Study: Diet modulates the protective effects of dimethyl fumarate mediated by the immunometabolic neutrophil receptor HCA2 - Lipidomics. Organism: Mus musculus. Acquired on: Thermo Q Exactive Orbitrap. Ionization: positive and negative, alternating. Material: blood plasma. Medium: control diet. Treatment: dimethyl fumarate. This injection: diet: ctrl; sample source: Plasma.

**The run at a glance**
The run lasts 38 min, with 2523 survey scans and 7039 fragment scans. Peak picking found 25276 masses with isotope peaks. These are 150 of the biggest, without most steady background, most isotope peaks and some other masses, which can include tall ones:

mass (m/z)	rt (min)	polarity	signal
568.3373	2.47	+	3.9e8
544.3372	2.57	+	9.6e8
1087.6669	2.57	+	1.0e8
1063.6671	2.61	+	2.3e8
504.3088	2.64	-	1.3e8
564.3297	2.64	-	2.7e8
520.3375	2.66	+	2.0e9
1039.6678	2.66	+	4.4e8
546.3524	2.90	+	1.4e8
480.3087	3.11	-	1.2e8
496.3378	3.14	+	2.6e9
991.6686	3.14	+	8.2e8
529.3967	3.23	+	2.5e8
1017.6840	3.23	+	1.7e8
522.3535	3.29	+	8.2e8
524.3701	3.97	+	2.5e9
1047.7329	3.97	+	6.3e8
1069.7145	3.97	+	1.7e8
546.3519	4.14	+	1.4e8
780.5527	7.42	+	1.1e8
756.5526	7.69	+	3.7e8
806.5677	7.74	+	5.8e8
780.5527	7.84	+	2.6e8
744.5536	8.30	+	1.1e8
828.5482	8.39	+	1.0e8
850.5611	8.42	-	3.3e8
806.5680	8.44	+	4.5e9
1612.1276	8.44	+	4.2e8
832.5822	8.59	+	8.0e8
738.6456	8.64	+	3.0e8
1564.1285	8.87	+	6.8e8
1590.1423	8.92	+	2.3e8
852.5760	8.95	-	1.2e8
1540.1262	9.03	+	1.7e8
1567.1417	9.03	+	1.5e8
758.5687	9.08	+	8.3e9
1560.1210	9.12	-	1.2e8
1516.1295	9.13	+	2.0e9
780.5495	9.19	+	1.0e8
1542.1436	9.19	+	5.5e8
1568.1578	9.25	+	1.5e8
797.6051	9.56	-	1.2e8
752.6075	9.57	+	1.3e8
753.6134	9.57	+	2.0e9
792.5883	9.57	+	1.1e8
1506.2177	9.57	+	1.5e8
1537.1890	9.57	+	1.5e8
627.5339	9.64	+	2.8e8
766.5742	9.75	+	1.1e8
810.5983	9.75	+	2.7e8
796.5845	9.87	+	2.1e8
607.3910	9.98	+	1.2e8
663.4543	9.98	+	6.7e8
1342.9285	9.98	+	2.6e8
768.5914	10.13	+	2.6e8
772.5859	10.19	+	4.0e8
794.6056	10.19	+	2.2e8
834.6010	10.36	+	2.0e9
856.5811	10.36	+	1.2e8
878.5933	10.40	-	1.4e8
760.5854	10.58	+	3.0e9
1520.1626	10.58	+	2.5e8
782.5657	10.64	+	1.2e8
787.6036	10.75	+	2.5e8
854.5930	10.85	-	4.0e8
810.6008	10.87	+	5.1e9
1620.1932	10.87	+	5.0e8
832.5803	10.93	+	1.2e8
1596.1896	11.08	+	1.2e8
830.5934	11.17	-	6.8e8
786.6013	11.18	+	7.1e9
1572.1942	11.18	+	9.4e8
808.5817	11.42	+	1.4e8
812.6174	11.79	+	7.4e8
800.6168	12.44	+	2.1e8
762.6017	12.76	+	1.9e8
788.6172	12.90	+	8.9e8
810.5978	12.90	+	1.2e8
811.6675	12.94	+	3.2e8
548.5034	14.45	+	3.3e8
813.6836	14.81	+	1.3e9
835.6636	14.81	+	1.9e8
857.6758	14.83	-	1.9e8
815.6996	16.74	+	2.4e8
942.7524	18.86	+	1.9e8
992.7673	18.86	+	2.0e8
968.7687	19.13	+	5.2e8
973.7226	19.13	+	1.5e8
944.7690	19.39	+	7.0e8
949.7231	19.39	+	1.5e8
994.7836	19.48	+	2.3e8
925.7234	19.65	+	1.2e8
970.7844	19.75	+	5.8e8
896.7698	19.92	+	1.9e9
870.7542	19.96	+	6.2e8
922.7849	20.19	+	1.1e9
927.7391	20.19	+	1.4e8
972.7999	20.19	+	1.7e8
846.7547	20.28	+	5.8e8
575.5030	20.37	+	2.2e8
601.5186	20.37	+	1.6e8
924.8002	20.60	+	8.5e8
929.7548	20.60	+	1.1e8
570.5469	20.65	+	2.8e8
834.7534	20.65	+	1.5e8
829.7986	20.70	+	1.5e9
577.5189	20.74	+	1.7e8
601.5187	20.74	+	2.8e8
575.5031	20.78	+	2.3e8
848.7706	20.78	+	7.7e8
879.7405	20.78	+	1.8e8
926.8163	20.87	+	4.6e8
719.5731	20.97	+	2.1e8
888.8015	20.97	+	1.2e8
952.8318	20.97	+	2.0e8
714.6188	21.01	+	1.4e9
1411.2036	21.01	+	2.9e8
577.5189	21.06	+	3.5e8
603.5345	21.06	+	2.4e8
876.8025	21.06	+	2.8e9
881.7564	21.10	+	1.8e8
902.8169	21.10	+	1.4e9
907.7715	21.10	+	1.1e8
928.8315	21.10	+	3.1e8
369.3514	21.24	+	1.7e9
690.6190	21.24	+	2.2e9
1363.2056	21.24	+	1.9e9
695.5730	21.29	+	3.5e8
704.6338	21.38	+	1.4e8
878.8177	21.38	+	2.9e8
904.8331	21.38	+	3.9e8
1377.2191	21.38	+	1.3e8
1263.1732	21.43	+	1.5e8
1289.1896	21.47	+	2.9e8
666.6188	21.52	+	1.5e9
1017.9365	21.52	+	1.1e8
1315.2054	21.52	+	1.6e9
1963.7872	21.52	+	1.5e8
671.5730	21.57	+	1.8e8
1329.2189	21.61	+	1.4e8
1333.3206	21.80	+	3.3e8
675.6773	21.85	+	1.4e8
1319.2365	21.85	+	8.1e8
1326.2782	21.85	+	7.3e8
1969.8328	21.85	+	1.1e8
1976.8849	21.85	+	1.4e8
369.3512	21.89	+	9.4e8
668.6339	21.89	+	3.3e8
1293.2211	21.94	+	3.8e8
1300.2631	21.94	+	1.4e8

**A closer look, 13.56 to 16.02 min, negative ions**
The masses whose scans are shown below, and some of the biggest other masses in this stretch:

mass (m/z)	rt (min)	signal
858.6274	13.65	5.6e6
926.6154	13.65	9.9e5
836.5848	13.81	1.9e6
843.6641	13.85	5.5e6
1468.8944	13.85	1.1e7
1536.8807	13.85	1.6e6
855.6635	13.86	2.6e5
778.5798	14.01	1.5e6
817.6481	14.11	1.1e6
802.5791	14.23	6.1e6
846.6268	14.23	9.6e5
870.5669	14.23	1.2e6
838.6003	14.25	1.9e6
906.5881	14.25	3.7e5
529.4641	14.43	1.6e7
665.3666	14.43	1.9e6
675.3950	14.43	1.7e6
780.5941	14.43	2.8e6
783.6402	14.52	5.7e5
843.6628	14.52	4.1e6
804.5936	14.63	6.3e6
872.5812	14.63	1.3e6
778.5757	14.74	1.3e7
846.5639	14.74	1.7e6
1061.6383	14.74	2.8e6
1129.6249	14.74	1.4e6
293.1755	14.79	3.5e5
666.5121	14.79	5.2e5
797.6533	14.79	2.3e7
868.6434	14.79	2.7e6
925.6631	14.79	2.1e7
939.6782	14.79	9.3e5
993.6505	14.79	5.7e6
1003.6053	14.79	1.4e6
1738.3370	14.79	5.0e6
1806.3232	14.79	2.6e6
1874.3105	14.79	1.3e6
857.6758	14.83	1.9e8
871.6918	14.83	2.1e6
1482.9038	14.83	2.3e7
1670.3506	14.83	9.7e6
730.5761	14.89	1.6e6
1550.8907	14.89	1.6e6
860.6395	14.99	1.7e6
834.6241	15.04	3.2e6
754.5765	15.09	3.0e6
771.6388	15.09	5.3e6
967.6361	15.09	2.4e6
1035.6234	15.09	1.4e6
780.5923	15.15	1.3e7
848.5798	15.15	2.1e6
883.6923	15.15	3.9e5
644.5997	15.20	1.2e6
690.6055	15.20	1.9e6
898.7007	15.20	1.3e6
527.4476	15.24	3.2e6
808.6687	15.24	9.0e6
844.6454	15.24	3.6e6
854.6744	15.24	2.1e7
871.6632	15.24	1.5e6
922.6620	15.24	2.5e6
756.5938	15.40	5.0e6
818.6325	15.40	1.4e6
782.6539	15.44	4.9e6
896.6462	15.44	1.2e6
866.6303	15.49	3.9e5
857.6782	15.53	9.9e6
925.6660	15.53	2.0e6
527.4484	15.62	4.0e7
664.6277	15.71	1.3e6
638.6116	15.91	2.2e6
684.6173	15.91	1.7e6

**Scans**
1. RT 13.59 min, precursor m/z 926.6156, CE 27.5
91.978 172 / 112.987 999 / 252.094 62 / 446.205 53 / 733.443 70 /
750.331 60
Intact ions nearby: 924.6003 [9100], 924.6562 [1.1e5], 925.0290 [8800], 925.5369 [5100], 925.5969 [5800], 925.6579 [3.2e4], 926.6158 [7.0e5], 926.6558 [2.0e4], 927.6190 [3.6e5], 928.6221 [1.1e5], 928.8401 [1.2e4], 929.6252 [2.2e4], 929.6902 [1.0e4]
Best ion formula, uncertain: C48H90NNaO12P-. This ion alone may not settle the call.

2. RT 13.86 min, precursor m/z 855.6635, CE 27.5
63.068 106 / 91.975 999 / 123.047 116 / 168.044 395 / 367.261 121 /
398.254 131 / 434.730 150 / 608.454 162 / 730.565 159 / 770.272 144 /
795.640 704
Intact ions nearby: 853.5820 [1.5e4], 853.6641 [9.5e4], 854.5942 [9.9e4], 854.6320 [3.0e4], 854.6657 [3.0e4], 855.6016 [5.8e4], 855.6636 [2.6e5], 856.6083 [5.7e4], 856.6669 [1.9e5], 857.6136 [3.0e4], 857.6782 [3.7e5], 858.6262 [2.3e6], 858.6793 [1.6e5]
SM 42:3;O2, C47H91N2O6P, [M+HCOO]-; sphingomyelin by its class-specific fragments.
Annotated peaks: 795.640 = C46H88N2O6P- loss of C2H4O2 | 168.044 = C4H11NO4P-

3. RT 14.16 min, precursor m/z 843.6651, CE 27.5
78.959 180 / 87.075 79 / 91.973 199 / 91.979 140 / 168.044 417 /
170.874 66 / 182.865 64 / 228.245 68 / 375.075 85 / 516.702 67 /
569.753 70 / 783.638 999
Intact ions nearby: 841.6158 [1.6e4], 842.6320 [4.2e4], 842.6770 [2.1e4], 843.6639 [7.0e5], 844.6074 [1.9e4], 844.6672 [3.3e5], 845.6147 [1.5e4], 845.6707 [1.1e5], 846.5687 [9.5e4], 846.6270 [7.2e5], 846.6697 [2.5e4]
Likely the lipid SM 41:2;O2 (C46H91N2O6P, [M+HCOO]-).
Annotated peaks: 783.638 = C45H88N2O6P- loss of C2H4O2 | 168.044 = C4H11NO4P- | 78.959 = O3P-

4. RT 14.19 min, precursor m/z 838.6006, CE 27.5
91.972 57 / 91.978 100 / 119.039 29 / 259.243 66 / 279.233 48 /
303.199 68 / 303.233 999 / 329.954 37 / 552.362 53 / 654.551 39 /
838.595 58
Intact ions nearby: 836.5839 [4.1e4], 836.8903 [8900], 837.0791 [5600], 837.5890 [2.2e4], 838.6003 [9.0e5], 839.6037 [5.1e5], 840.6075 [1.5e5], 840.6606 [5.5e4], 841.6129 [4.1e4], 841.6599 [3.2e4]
Ion C47H85NO9P-, likely [M+HCOO]- of C46H84NO7P; structure open. Likely class: Glycerophospholipids.
Annotated peaks: 838.595 = C47H85NO9P- precursor | 303.233 = C20H31O2- | 303.199 = C19H27O3- | 279.233 = C18H31O2- | 259.243 = C19H31-

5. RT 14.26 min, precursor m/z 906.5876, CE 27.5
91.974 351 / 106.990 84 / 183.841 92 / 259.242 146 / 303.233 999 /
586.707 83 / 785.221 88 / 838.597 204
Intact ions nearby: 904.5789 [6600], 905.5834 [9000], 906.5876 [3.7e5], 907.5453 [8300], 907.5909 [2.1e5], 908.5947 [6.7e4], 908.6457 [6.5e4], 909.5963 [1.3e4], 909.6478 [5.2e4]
Elutes with scan 4, and the two masses fit one molecule, C46H84NO7P, as [M+HCOO]- there and [M+HCOO+HCOONa]- here. From this scan alone: Best ion formula, uncertain: C50H85NO11P-.
Annotated peaks: 303.233 = C20H31O2- | 106.990 = C2H4O3P-

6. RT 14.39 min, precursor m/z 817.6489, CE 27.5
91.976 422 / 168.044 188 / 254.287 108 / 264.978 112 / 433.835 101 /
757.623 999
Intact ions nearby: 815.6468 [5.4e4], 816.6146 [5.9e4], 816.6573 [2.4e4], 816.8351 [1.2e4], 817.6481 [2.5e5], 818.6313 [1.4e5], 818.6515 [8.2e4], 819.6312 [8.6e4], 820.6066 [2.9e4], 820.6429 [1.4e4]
Likely the lipid SM 39:1;O2 (C44H89N2O6P, [M+HCOO]-).
Annotated peaks: 757.623 = C43H86N2O6P- loss of C2H4O2 | 254.287 = C17H36N- | 168.044 = C4H11NO4P-

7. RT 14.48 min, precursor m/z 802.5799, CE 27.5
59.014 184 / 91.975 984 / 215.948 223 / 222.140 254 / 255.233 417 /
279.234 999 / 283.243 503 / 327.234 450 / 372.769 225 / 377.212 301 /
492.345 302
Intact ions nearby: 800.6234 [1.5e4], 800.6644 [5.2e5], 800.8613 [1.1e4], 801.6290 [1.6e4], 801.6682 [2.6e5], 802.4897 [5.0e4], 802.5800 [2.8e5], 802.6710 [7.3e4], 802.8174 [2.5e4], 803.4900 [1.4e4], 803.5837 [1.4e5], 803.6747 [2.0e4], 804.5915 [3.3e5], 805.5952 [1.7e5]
Ion C47H81NO7P-, likely [M-H]- of C47H82NO7P; structure open. Likely class: Glycerophospholipids. A better scan would help confirm this.
Annotated peaks: 492.345 = C25H51NO6P- | 327.234 = C22H31O2- | 283.243 = C21H31- | 279.234 = C18H31O2- | 255.233 = C16H31O2- | 59.014 = C2H3O2-

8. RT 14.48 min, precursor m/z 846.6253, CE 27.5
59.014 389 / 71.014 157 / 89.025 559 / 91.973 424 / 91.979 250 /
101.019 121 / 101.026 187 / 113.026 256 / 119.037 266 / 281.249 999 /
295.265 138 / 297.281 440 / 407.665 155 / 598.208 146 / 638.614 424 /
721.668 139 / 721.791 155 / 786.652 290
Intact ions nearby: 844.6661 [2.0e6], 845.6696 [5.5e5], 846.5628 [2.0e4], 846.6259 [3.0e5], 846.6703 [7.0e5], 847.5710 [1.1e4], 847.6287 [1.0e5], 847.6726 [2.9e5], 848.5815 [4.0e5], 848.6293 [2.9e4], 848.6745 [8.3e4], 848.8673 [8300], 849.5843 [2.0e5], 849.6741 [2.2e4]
Fragments with one fitting formula: 101.026 C4H5O3-, 89.025 C3H5O3-, 71.014 C3H3O2-, 59.014 C2H3O2-. The spectrum may be mixed.

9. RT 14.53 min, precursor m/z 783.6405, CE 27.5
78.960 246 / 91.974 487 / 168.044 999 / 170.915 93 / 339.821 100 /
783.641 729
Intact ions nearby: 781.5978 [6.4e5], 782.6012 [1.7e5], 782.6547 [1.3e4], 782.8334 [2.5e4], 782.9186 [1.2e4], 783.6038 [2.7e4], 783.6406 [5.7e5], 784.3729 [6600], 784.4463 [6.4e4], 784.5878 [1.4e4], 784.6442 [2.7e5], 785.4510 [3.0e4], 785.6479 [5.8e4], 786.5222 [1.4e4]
Best ion formula, uncertain: C45H88N2O6P-. This ion alone may not settle the call.
Annotated peaks: 783.641 = C45H88N2O6P- precursor | 168.044 = C4H11NO4P- | 78.960 = O3P-

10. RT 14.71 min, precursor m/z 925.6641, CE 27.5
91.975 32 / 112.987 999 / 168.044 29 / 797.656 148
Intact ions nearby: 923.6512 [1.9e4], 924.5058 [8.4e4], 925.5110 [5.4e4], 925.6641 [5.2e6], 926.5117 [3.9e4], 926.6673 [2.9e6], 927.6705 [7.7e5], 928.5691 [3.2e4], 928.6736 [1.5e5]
The ion is C49H95N2NaO10P-. This ion alone may not settle the call.
Annotated peaks: 112.987 = C2H2NaO4-

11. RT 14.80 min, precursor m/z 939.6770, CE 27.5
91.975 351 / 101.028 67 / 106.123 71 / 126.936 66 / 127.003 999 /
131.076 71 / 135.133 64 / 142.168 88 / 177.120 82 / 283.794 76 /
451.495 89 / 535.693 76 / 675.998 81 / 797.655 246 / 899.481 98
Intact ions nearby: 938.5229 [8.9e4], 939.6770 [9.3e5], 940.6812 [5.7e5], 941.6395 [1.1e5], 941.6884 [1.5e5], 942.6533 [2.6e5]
The ion is C50H97N2NaO10P-. This ion alone may not settle the call.
Annotated peaks: 127.003 = C3H4NaO4-

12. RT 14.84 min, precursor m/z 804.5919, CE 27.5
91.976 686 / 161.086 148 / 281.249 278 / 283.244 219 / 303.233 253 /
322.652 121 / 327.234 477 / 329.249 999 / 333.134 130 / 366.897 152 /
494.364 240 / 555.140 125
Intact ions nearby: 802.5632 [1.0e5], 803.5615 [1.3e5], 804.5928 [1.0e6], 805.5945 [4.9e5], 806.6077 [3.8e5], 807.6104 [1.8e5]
Ion C47H83NO7P-, likely [M-H]- of C47H84NO7P; structure open. Likely class: Glycerophospholipids. A better scan would help confirm this.
Annotated peaks: 329.249 = C22H33O2- | 303.233 = C20H31O2- | 283.244 = C21H31- | 281.249 = C18H33O2- | 161.086 = C10H11NO-•

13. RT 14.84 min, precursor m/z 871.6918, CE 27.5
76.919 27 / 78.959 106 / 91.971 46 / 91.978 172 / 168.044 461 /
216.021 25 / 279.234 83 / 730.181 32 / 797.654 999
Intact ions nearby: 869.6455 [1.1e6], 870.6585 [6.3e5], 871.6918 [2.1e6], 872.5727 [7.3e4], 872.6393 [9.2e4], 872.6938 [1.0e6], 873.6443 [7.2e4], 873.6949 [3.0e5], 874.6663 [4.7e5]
Ion C49H96N2O8P-, likely [M+CH3COO]- of C47H93N2O6P; structure open. Likely class: Sphingolipids.
Annotated peaks: 797.654 = C46H90N2O6P- loss of C3H6O2 | 279.234 = C18H31O2- | 168.044 = C4H11NO4P- | 78.959 = O3P-

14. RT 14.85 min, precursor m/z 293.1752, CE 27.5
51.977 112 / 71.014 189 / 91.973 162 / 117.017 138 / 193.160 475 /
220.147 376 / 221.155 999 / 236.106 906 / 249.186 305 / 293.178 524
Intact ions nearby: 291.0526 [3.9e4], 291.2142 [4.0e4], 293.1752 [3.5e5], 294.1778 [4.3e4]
[M-H]- of C17H26O4; probably CC(C)(C)C1=CC(O)(CCC(=O)O)C=C(C(C)(C)C)C1=O or a near isomer. Likely class: Prenol lipids.
Structure candidates for C17H26O4 [M-H]-, most likely first: CC(C)(C)C1=CC(O)(CCC(=O)O)C=C(C(C)(C)C)C1=O 0.43 | none of these 0.57
Annotated peaks: 293.178 = C17H25O4- precursor | 249.186 = C16H25O2- loss of CO2 | 236.106 = C13H16O4-• | 221.155 = C14H21O2- loss of C3H4O2 | 220.147 = C14H20O2-• | 193.160 = C13H21O- | 71.014 = C3H3O2-

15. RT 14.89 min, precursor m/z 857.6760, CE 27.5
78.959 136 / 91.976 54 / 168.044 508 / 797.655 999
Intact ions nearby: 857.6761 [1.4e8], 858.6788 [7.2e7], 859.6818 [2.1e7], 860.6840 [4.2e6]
Elutes with scan 13, and the two masses fit one molecule, C47H93N2O6P, as [M+CH3COO]- there and [M+HCOO]- here. Lipid SM 42:2;O2 (C47H93N2O6P, [M+HCOO]-); chains and positions are not fixed.
Annotated peaks: 797.655 = C46H90N2O6P- loss of C2H4O2 | 168.044 = C4H11NO4P- | 78.959 = O3P-

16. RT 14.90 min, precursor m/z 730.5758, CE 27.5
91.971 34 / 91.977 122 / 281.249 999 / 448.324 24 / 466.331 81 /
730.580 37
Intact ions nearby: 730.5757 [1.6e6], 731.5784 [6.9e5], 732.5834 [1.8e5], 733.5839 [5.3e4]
Ion C41H81NO7P-, likely [M-H]- of C41H82NO7P; structure open. Likely class: Glycerophospholipids.
Annotated peaks: 730.580 = C41H81NO7P- precursor | 466.331 = C23H49NO6P- | 281.249 = C18H33O2-

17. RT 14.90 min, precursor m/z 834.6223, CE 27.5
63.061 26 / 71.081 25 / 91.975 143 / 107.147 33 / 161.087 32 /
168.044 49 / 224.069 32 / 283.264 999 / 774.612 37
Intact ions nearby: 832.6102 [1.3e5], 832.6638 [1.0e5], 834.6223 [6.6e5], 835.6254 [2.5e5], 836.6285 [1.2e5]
Best ion formula, uncertain: C45H89NO10P-.
Annotated peaks: 283.264 = C18H35O2- | 168.044 = C4H11NO4P-

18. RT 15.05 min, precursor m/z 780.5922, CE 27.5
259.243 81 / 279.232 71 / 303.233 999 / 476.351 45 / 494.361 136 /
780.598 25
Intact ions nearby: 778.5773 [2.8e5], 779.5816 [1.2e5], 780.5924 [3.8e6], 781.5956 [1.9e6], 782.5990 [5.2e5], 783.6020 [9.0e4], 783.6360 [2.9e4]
The ion is C45H83NO7P-.
Annotated peaks: 780.598 = C45H83NO7P- precursor | 494.361 = C25H53NO6P- | 476.351 = C25H51NO5P- | 303.233 = C20H31O2- | 279.232 = C18H31O2- | 259.243 = C19H31-

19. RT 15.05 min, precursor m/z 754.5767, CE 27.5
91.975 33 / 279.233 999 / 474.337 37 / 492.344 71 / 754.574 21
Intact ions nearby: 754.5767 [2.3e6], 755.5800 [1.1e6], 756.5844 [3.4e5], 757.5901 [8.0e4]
Lipid PE O-38:3 (C43H82NO7P, [M-H]-); chains and positions are not fixed.
Annotated peaks: 754.574 = C43H81NO7P- precursor | 279.233 = C18H31O2-

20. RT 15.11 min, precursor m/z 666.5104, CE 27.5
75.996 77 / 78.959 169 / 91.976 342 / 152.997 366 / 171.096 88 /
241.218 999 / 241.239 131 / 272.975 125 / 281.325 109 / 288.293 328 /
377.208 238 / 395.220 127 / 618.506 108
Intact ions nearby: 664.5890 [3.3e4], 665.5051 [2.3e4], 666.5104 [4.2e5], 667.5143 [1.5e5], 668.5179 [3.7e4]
Ranked ion formulas (unconfirmed): C35H73NO8P-, score 0.51. Assuming C35H73NO8P-: peaks explained: 395.220 C18H36O7P-, 288.293 C17H38NO2-, 241.218 C15H29O2-, 152.997 C3H6O5P-, 78.959 O3P-.

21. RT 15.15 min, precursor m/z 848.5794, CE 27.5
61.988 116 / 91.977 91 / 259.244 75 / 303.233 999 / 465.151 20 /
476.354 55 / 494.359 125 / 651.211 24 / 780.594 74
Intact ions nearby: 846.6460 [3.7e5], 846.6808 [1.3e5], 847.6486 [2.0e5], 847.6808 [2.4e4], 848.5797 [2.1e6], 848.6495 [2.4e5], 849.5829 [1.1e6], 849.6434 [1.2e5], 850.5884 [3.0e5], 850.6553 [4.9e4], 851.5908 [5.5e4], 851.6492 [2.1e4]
Best ion formula, uncertain: C46H84NNaO9P-. Likely class: Glycerophospholipids. This ion alone may not settle the call.
Annotated peaks: 259.244 = C19H31-

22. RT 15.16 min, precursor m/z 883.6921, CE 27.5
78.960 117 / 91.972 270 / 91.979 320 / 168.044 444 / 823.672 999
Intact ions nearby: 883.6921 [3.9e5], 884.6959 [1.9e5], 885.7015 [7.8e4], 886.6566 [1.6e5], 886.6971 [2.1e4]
[M+HCOO]- of SM 44:3;O2, C49H95N2O6P (rule-based lipid annotation).
Annotated peaks: 823.672 = C48H92N2O6P- loss of C2H4O2 | 168.044 = C4H11NO4P- | 78.960 = O3P-

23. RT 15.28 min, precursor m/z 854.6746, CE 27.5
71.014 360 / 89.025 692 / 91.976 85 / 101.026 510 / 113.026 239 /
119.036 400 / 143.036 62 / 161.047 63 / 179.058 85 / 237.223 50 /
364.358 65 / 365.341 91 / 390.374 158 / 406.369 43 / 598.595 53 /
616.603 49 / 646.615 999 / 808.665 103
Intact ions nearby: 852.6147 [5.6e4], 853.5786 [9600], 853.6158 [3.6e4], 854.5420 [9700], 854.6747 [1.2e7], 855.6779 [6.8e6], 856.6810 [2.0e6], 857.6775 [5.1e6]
The ion is C49H92NO10-.
Annotated peaks: 808.665 = C48H90NO8- loss of CH2O2 | 646.615 = C42H80NO3- | 616.603 = C41H78NO2- | 598.595 = C41H76NO- | 406.369 = C26H48NO2- | 390.374 = C26H48NO- | 364.358 = C24H46NO- | 237.223 = C16H29O- | 179.058 = C6H11O6- | 161.047 = C6H9O5- | 143.036 = C6H7O4- | 119.036 = C4H7O4- | 101.026 = C4H5O3- | 89.025 = C3H5O3- | 71.014 = C3H3O2-

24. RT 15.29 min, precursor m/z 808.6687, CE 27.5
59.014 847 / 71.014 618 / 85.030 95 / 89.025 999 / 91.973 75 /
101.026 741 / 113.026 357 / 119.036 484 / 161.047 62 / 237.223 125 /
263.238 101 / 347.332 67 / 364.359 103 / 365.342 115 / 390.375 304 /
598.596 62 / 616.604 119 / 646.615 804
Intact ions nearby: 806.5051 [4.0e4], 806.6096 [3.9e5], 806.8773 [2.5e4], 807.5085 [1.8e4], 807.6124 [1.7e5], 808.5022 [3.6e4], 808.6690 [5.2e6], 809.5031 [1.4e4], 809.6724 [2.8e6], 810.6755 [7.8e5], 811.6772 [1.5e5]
Appears at about the same time as scan 23, and together they fit one molecule, C48H91NO8, as [M+HCOO]- there and [M-H]- here. The ion is then C48H90NO8-.
Annotated peaks: 646.615 = C42H80NO3- | 616.604 = C41H78NO2- | 598.596 = C41H76NO- | 390.375 = C26H48NO- | 365.342 = C24H45O2- | 364.359 = C24H46NO- | 347.332 = C24H43O- | 263.238 = C18H31O- | 237.223 = C16H29O- | 161.047 = C6H9O5- | 119.036 = C4H7O4- | 101.026 = C4H5O3- | 89.025 = C3H5O3- | 85.030 = C4H5O2- | 71.014 = C3H3O2- | 59.014 = C2H3O2-

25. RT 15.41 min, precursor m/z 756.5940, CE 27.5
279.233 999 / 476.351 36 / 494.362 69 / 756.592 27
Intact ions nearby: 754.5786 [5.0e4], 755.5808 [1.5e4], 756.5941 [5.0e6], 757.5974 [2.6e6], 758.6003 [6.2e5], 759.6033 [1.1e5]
Ion C43H83NO7P-, likely [M-H]- of C43H84NO7P; structure open. Likely class: Glycerophospholipids.
Annotated peaks: 756.592 = C43H83NO7P- precursor | 494.362 = C25H53NO6P- | 279.233 = C18H31O2-

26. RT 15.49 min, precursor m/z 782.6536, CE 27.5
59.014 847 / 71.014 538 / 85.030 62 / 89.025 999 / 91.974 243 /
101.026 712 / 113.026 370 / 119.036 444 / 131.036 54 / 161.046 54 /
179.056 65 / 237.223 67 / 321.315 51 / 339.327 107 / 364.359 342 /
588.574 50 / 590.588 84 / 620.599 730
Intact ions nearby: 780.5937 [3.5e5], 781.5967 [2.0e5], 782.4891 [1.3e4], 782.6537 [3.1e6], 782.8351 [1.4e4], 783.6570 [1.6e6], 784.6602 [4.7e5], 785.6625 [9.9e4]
Lipid HexCer 40:1;O2 (C46H89NO8, [M-H]-); chains and positions are not fixed.
Annotated peaks: 620.599 = C40H78NO3- | 590.588 = C39H76NO2- | 588.574 = C39H74NO2- | 364.359 = C24H46NO- | 339.327 = C22H43O2- | 321.315 = C22H41O- | 237.223 = C16H29O- | 179.056 = C6H11O6- | 161.046 = C6H9O5- | 131.036 = C5H7O4- | 119.036 = C4H7O4- | 113.026 = C5H5O3- | 101.026 = C4H5O3- | 89.025 = C3H5O3- | 85.030 = C4H5O2- | 71.014 = C3H3O2- | 59.014 = C2H3O2-

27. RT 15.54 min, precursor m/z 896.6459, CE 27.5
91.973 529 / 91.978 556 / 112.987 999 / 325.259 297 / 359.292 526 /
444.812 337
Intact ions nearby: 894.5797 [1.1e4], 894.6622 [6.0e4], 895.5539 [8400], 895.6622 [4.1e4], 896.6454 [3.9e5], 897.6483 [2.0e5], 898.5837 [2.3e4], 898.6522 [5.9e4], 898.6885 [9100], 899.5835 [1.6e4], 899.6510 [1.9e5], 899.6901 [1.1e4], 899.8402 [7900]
Elutes with scan 26, and together they fit one molecule, C46H89NO8, as [M-H]- there and [M+CF3COO]- here. Likely the lipid HexCer 40:1;O2 (C46H89NO8, [M+CF3COO]-). This ion alone may not settle the call.
Annotated peaks: 359.292 = C22H38F3- | 112.987 = C2F3O2-

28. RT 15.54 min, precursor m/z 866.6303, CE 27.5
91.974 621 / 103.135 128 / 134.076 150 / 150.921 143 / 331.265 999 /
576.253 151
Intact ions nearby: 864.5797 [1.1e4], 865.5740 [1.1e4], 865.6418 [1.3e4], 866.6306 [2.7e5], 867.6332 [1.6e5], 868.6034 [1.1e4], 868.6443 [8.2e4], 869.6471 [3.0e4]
Best ion formula, uncertain: C49H89NO9P-.

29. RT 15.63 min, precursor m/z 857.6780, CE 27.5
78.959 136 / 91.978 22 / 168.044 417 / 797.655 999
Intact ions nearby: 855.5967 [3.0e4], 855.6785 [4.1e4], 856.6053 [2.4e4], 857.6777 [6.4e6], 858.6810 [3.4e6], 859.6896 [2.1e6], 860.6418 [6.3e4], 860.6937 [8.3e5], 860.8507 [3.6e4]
Lipid: SM 42:2;O2 (C47H93N2O6P, [M+HCOO]-).
Annotated peaks: 797.655 = C46H90N2O6P- loss of C2H4O2 | 168.044 = C4H11NO4P- | 78.959 = O3P-

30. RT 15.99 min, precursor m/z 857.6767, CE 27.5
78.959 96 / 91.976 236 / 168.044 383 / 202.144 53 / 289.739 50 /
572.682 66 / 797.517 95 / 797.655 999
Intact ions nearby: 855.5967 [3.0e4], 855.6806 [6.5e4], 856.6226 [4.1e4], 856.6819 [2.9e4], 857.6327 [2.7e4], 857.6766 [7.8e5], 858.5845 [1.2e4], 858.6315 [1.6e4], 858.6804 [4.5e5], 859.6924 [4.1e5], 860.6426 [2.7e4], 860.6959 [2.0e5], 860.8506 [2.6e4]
sphingomyelin; SM 42:2;O2; C47H93N2O6P; [M+HCOO]-.
Annotated peaks: 797.655 = C46H90N2O6P- loss of C2H4O2 | 168.044 = C4H11NO4P- | 78.959 = O3P-

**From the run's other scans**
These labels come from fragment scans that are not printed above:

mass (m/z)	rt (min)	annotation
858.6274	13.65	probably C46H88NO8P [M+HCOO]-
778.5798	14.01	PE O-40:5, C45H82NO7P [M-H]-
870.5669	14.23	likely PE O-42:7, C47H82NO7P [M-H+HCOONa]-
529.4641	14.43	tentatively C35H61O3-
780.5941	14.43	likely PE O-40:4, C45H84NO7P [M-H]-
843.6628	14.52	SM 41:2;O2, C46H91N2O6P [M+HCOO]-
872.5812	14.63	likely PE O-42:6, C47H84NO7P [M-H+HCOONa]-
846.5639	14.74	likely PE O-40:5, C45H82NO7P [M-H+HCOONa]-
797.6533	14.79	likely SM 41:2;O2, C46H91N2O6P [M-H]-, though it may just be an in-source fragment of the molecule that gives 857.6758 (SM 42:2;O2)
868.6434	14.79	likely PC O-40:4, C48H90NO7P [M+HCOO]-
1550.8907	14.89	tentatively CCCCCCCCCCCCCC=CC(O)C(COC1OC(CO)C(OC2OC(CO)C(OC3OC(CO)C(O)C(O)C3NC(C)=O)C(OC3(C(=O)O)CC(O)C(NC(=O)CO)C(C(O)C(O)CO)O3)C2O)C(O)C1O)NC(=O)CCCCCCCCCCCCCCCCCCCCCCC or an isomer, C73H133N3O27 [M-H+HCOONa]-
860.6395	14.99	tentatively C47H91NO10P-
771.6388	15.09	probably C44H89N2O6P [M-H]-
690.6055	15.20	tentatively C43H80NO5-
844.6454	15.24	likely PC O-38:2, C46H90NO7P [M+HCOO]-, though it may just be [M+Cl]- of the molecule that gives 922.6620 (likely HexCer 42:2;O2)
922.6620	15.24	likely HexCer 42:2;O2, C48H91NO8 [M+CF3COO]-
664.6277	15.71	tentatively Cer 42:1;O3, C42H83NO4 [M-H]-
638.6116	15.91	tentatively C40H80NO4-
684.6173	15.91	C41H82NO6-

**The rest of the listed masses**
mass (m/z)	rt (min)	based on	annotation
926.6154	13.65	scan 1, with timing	probably [M+HCOO+HCOONa]- of the molecule that gives 858.6274 (C46H88NO8P)
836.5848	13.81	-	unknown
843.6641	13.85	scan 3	likely SM 41:2;O2, C46H91N2O6P [M+HCOO]-
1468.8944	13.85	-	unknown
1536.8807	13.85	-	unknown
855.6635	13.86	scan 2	SM 42:3;O2, C47H91N2O6P [M+HCOO]-
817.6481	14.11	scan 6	likely SM 39:1;O2, C44H89N2O6P [M+HCOO]-
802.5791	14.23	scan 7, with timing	probably [M-H]- of the molecule that gives 870.5669 (likely PE O-42:7)
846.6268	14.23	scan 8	unknown
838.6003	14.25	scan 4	probably C46H84NO7P [M+HCOO]-
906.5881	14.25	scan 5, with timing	tentatively C50H85NO11P-, though it may just be [M+HCOO+HCOONa]- of the molecule that gives 838.6003 (C46H84NO7P)
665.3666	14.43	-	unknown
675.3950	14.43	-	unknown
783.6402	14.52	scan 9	tentatively C45H88N2O6P-
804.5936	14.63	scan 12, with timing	probably [M-H]- of the molecule that gives 872.5812 (likely PE O-42:6)
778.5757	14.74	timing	probably [M-H]- of the molecule that gives 846.5639 (likely PE O-40:5)
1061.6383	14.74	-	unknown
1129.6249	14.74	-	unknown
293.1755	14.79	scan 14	likely CC(C)(C)C1=CC(O)(CCC(=O)O)C=C(C(C)(C)C)C1=O or an isomer, C17H26O4 [M-H]-, usually a lab contaminant
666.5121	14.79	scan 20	unknown
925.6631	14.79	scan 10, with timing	probably [M+HCOO+HCOONa]- of the molecule that gives 857.6758 (SM 42:2;O2)
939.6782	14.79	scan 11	probably C50H97N2NaO10P-
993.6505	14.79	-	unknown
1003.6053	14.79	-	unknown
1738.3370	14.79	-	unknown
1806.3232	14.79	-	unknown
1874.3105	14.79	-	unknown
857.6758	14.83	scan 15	SM 42:2;O2, C47H93N2O6P [M+HCOO]-
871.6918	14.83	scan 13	probably C47H93N2O6P [M+CH3COO]-
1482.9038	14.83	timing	probably [M-H]- of the molecule that gives 1550.8907 (C73H133N3O27)
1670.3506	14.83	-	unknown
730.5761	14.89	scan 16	probably C41H82NO7P [M-H]-
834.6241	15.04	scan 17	tentatively C45H89NO10P-
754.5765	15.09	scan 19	PE O-38:3, C43H82NO7P [M-H]-
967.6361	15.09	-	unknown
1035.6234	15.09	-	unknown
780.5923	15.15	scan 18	C45H83NO7P-
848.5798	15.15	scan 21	tentatively C46H84NNaO9P-
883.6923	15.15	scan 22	SM 44:3;O2, C49H95N2O6P [M+HCOO]-
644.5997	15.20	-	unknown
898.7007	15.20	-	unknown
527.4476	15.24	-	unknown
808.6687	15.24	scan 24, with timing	probably [M-H]- of the molecule that gives 922.6620 (likely HexCer 42:2;O2)
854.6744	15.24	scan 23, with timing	probably [M+HCOO]- of the molecule that gives 922.6620 (likely HexCer 42:2;O2)
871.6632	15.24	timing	probably [M+NO3]- of the molecule that gives 922.6620 (likely HexCer 42:2;O2)
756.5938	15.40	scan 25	probably C43H84NO7P [M-H]-
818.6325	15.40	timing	probably [M+Cl]- of the molecule that gives 782.6539 (HexCer 40:1;O2)
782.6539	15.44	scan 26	HexCer 40:1;O2, C46H89NO8 [M-H]-
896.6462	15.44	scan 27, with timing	probably [M+CF3COO]- of the molecule that gives 782.6539 (HexCer 40:1;O2)
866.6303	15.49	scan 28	tentatively C49H89NO9P-
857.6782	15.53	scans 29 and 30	SM 42:2;O2, C47H93N2O6P [M+HCOO]-
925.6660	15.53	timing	probably [M+HCOO+HCOONa]- of the molecule that gives 857.6782 (SM 42:2;O2)
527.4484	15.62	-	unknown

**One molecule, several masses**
- At 13.65 min, 2 masses probably come from one molecule, C46H88NO8P: 858.6274 [M+HCOO]- and 926.6154 [M+HCOO+HCOONa]-.
- At 14.23 min, 2 masses probably come from one molecule, likely PE O-42:7 (C47H82NO7P): 870.5669 [M-H+HCOONa]- and 802.5791 [M-H]-.
- At 14.63 min, 2 masses probably come from one molecule, likely PE O-42:6 (C47H84NO7P): 872.5812 [M-H+HCOONa]- and 804.5936 [M-H]-.
- At 14.74 min, 2 masses probably come from one molecule, likely PE O-40:5 (C45H82NO7P): 846.5639 [M-H+HCOONa]- and 778.5757 [M-H]-.
- At 14.83 min, 2 masses probably come from one molecule, SM 42:2;O2 (C47H93N2O6P): 857.6758 [M+HCOO]- and 925.6631 [M+HCOO+HCOONa]-.
- At 14.89 min, 2 masses probably come from one molecule, tentatively CCCCCCCCCCCCCC=CC(O)C(COC1OC(CO)C(OC2OC(CO)C(OC3OC(CO)C(O)C(O)C3NC(C)=O)C(OC3(C(=O)O)CC(O)C(NC(=O)CO)C(C(O)C(O)CO)O3)C2O)C(O)C1O)NC(=O)CCCCCCCCCCCCCCCCCCCCCCC or an isomer (C73H133N3O27): 1550.8907 [M-H+HCOONa]- and 1482.9038 [M-H]-.
- At 15.24 min, 4 masses probably come from one molecule, likely HexCer 42:2;O2 (C48H91NO8): 922.6620 [M+CF3COO]-, 808.6687 [M-H]-, 854.6744 [M+HCOO]- and 871.6632 [M+NO3]-.
- At 15.44 min, 3 masses probably come from one molecule, HexCer 40:1;O2 (C46H89NO8): 782.6539 [M-H]-, 818.6325 [M+Cl]- and 896.6462 [M+CF3COO]-.
- At 15.53 min, 2 masses probably come from one molecule, SM 42:2;O2 (C47H93N2O6P): 857.6782 [M+HCOO]- and 925.6660 [M+HCOO+HCOONa]-.